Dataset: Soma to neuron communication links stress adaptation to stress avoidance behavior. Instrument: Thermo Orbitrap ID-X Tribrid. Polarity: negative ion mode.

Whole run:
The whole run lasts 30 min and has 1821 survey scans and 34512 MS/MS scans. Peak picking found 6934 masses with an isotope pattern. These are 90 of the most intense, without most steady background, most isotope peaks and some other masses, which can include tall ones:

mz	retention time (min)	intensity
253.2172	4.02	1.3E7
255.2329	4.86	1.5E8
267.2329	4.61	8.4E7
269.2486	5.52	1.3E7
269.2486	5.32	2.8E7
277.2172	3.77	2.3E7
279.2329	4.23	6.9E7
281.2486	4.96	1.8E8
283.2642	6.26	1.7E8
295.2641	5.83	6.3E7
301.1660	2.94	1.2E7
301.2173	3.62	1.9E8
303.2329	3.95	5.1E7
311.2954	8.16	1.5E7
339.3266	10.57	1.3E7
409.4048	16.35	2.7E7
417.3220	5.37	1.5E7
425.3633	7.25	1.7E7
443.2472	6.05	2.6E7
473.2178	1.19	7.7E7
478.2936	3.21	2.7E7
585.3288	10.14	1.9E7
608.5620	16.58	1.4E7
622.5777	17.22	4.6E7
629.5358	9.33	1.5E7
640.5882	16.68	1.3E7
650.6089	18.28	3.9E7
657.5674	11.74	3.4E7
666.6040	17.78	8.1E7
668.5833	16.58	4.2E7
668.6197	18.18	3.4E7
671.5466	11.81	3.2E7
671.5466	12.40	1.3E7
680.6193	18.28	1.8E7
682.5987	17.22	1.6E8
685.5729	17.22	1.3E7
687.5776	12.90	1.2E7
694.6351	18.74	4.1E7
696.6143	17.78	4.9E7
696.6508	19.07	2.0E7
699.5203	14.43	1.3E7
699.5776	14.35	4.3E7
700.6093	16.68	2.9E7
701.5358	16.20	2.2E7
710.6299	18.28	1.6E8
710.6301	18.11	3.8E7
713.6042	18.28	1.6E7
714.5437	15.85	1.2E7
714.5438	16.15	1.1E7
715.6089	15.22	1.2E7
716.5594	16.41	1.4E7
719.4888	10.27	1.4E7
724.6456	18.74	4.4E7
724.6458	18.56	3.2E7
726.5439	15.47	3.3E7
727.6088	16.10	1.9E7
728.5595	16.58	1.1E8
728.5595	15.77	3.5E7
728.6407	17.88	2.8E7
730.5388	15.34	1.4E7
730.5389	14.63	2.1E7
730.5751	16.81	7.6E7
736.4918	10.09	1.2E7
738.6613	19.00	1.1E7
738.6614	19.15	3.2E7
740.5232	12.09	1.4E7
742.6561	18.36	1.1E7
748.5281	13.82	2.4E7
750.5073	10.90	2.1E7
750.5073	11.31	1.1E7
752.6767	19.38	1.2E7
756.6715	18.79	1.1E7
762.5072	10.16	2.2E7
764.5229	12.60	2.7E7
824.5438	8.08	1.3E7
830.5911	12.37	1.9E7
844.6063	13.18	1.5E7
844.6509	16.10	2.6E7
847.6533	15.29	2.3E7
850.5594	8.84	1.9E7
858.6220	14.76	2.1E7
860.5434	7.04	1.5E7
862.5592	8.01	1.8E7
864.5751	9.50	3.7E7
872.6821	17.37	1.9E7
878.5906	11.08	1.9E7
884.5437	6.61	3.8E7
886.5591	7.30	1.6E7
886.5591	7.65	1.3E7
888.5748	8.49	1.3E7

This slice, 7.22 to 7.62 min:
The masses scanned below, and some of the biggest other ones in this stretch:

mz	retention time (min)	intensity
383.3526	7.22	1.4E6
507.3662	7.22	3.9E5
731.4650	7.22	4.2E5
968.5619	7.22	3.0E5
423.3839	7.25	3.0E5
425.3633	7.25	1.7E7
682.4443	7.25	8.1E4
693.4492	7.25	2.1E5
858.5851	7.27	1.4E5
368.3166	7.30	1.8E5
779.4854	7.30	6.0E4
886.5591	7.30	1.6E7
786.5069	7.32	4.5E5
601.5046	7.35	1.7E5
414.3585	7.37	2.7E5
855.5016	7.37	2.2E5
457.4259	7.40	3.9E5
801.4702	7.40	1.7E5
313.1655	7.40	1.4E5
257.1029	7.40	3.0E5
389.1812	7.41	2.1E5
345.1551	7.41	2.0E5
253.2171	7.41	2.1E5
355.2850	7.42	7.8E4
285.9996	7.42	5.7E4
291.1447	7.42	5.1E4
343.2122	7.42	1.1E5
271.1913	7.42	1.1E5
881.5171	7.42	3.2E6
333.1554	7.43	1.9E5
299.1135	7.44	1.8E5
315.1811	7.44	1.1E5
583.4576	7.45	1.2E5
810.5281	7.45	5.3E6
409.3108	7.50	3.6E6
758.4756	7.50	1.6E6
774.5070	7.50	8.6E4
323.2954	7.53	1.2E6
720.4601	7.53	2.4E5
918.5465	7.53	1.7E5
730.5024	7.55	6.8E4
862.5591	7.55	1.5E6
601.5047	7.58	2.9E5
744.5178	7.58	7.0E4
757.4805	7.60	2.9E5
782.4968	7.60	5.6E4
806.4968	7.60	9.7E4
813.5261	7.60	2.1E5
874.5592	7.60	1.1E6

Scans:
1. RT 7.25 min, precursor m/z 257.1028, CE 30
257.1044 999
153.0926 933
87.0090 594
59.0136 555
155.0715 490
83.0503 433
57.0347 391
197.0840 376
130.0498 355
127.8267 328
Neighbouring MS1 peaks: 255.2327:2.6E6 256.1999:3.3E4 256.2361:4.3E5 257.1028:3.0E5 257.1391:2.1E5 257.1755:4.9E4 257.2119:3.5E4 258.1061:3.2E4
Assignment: Composition C12H17O6-; not identified further. Estimated probability 0.99.
Annotated peaks: m/z 257.1044 precursor; m/z 155.0715 C8H11O3-; m/z 153.0926 C9H13O2-; m/z 87.0090 C3H3O3-; m/z 83.0503 C5H7O-; m/z 59.0136 C2H3O2-; m/z 57.0347 C3H5O-

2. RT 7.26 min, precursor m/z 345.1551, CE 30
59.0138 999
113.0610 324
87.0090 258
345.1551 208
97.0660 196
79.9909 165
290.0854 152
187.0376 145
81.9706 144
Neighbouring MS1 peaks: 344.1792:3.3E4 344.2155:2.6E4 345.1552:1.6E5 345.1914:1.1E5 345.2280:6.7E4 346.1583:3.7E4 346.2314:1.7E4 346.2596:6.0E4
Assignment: Composition C16H25O8-; not identified further. Estimated probability 0.97.
Annotated peaks: m/z 345.1551 precursor; m/z 113.0610 C6H9O2-; m/z 97.0660 C6H9O-; m/z 87.0090 C3H3O3-; m/z 79.9909 C4O2-•; m/z 59.0138 C2H3O2-

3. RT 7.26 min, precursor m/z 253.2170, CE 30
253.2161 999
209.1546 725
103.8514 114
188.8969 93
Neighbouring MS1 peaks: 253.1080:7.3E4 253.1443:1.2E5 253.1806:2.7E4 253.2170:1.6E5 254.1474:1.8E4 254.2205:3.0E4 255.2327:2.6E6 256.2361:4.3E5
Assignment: Composition C16H29O2-; not identified further. Possibly formed in the source. Estimated probability 1.00.
Annotated peaks: m/z 253.2161 precursor; m/z 209.1546 C13H21O2- (loss of C3H8)

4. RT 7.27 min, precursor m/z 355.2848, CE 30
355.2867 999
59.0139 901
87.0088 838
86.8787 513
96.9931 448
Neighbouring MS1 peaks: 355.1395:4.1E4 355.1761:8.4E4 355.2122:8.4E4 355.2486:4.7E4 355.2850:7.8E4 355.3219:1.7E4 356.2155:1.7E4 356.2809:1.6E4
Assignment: Composition C21H39O4-; not identified further. Estimated probability 0.90.
Annotated peaks: m/z 355.2867 precursor; m/z 96.9931 C4HO3-; m/z 87.0088 C3H3O3-; m/z 59.0139 C2H3O2-

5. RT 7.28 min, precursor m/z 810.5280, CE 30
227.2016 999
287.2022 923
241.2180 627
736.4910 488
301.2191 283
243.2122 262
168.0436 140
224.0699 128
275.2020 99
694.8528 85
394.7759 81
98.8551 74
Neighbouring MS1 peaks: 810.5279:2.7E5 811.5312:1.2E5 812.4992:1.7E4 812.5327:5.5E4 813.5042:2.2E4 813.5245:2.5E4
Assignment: Fragments are those of a phosphatidylcholine. Mass fits PC 15:0_19:5, C42H74NO8P, as [M+CH3COO]-.
Annotated peaks: m/z 736.4910 C41H71NO8P- (loss of C3H6O2); m/z 287.2022 C19H27O2-; m/z 275.2020 C18H27O2-; m/z 243.2122 C18H27-; m/z 241.2180 C15H29O2-; m/z 227.2016 C14H27O2-; m/z 224.0699 C7H15NO5P-; m/z 168.0436 C4H11NO4P-

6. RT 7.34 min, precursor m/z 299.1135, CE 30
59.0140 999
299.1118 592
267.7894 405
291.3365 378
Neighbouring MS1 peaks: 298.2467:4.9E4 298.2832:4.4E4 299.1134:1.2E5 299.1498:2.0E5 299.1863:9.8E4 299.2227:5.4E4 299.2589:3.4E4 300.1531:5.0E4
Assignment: Composition C14H19O7-; not identified further. A better scan would help confirm this. Estimated probability 0.96. The spectrum may be mixed.
Annotated peaks: m/z 299.1118 precursor; m/z 59.0140 C2H3O2-

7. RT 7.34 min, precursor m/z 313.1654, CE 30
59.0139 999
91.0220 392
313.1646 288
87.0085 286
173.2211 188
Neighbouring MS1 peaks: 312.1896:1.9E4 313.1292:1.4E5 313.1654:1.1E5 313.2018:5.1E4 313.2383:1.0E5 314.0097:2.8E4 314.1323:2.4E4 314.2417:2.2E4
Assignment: Tentative composition C16H25O6-. Estimated probability 0.78. The spectrum may be mixed.
Annotated peaks: m/z 313.1646 precursor; m/z 87.0085 C3H3O3-; m/z 59.0139 C2H3O2-

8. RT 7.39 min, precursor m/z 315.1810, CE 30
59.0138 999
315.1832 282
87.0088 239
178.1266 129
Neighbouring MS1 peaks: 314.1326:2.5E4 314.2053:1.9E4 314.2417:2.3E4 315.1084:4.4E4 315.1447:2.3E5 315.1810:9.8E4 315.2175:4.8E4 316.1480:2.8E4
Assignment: Tentative composition C16H27O6-. Estimated probability 0.89. The spectrum may be mixed.
Annotated peaks: m/z 315.1832 precursor; m/z 87.0088 C3H3O3-; m/z 59.0138 C2H3O2-

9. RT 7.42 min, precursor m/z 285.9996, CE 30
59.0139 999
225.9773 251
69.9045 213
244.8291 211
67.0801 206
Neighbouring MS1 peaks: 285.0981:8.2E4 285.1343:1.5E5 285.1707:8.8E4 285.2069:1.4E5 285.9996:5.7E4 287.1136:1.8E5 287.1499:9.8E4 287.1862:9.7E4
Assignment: Ranked ion formulas (unconfirmed): C11H6F2NO4S- 0.09. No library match. The spectrum may be mixed.

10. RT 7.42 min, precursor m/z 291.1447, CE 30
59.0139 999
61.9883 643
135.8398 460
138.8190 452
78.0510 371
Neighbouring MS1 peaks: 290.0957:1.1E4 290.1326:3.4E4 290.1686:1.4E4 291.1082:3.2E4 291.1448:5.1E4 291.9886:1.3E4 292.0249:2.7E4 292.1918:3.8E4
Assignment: Composition C13H23O7-; not identified further. This ion alone may not settle the call. Much of the strong signal is not assigned to this ion.

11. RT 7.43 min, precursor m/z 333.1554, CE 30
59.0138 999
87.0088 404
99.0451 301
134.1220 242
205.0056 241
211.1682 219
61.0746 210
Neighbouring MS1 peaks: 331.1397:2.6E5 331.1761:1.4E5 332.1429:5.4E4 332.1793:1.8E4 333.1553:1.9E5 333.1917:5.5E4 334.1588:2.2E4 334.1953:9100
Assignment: Tentative composition C15H25O8-. A better scan would help confirm this. Estimated probability 0.80.
Annotated peaks: m/z 99.0451 C5H7O2-; m/z 87.0088 C3H3O3-; m/z 59.0138 C2H3O2-

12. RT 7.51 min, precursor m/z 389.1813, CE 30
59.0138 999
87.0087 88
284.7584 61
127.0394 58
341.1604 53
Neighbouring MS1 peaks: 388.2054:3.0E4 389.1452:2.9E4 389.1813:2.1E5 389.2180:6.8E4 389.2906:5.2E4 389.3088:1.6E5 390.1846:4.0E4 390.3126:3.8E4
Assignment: Composition C18H29O9-; not identified further. Estimated probability 0.98.
Annotated peaks: m/z 341.1604 C17H25O7- (loss of CH4O2); m/z 127.0394 C6H7O3-; m/z 87.0087 C3H3O3-; m/z 59.0138 C2H3O2-

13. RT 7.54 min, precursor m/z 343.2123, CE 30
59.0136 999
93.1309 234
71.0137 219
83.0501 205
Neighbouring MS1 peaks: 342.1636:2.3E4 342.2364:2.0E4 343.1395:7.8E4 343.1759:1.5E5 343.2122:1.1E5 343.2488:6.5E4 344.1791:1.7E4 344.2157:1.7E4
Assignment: Composition C18H31O6-; not identified further. Estimated probability 0.99.
Annotated peaks: m/z 83.0501 C5H7O-; m/z 71.0137 C3H3O2-; m/z 59.0136 C2H3O2-

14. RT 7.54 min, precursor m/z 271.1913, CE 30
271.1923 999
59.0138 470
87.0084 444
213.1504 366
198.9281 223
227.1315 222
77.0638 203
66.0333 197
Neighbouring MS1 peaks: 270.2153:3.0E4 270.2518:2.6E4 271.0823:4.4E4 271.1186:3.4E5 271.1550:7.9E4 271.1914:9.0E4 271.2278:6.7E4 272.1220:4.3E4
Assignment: Composition C15H27O4-; not identified further. Estimated probability 0.99.
Annotated peaks: m/z 271.1923 precursor; m/z 213.1504 C12H21O3- (loss of C3H6O); m/z 87.0084 C3H3O3-; m/z 59.0138 C2H3O2-

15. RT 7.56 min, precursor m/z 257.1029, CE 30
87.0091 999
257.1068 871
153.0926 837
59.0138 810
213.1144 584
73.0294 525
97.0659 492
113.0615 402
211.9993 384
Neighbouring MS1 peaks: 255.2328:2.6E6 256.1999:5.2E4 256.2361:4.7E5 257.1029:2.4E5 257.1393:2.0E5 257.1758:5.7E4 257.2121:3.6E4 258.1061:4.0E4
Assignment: Composition C12H17O6-; not identified further. Estimated probability 0.97.
Annotated peaks: m/z 153.0926 C9H13O2-; m/z 113.0615 C6H9O2-; m/z 97.0659 C6H9O-; m/z 87.0091 C3H3O3-; m/z 73.0294 C3H5O2-; m/z 59.0138 C2H3O2-

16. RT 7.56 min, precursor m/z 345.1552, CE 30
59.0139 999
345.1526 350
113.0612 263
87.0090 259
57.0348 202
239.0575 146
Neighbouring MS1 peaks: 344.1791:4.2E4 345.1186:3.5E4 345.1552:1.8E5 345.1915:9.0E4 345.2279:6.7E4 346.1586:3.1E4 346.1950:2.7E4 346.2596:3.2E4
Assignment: Composition C16H25O8-; not identified further. Estimated probability 0.97.
Annotated peaks: m/z 345.1526 precursor; m/z 113.0612 C6H9O2-; m/z 87.0090 C3H3O3-; m/z 59.0139 C2H3O2-; m/z 57.0348 C3H5O-

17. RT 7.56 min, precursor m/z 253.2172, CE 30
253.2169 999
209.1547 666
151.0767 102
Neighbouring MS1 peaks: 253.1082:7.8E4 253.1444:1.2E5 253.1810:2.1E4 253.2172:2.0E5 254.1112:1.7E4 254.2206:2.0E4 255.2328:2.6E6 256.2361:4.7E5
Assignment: C16H29O2-; most likely C16H30O2 as [M-H]-. No structure assigned. Estimated probability 0.98.
Annotated peaks: m/z 253.2169 precursor; m/z 209.1547 C13H21O2- (loss of C3H8)

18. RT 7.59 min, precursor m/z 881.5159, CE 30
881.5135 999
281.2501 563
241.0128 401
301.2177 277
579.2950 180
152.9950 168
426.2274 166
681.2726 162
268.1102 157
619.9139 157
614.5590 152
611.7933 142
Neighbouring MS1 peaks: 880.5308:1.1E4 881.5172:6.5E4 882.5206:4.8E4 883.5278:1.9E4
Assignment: Fragments are those of a phosphatidylinositol. Mass fits PI 18:1_20:5, C47H79O13P, as [M-H]-.
Annotated peaks: m/z 881.5135 precursor; m/z 579.2950 C27H48O11P-; m/z 301.2177 C20H29O2-; m/z 268.1102 C17H16O3-•; m/z 241.0128 C6H10O8P-; m/z 152.9950 C3H6O5P-

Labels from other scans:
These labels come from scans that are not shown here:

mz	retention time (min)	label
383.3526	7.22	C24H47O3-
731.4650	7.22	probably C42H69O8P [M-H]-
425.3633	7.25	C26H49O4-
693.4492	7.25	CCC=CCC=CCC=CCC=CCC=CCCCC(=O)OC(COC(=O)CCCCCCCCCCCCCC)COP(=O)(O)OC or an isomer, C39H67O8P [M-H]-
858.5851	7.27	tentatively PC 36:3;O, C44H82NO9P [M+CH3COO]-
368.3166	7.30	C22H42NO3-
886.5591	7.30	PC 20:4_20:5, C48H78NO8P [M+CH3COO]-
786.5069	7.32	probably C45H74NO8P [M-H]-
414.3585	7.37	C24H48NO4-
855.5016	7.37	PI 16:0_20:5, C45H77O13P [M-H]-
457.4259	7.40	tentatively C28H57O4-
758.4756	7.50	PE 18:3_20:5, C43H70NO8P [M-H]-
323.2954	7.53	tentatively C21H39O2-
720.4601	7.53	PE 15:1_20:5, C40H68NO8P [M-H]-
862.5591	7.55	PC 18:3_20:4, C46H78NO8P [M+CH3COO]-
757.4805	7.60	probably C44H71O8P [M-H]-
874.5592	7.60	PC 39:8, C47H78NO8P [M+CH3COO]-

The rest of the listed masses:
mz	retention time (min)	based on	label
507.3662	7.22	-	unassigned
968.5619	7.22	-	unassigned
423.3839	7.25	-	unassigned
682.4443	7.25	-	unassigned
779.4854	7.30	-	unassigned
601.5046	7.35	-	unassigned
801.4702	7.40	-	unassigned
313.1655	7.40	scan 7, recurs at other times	tentatively C16H25O6- (the spectrum may be mixed) (perhaps background, or a peak's tail)
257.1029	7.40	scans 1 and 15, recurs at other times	C12H17O6- (perhaps background, or a peak's tail)
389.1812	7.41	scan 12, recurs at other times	C18H29O9- (perhaps background, or a peak's tail)
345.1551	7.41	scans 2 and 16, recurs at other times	C16H25O8- (perhaps background, or a peak's tail)
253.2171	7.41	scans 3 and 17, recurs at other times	probably C16H30O2 [M-H]- (perhaps background, or a peak's tail)
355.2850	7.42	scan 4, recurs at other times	C21H39O4- (perhaps background, or a peak's tail)
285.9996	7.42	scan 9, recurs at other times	unassigned (perhaps background, or a peak's tail)
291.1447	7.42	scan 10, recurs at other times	probably C13H23O7- (the spectrum may be mixed) (perhaps background, or a peak's tail)
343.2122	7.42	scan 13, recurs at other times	C18H31O6- (perhaps background, or a peak's tail)
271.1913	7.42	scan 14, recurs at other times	C15H27O4- (perhaps background, or a peak's tail)
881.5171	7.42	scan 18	PI 18:1_20:5, C47H79O13P [M-H]-
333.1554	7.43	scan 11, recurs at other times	tentatively C15H25O8- (perhaps background, or a peak's tail)
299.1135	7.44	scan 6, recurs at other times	probably C14H19O7- (the spectrum may be mixed) (perhaps background, or a peak's tail)
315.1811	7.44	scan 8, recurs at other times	tentatively C16H27O6- (the spectrum may be mixed) (perhaps background, or a peak's tail)
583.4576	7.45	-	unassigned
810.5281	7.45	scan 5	PC 15:0_19:5, C42H74NO8P [M+CH3COO]-
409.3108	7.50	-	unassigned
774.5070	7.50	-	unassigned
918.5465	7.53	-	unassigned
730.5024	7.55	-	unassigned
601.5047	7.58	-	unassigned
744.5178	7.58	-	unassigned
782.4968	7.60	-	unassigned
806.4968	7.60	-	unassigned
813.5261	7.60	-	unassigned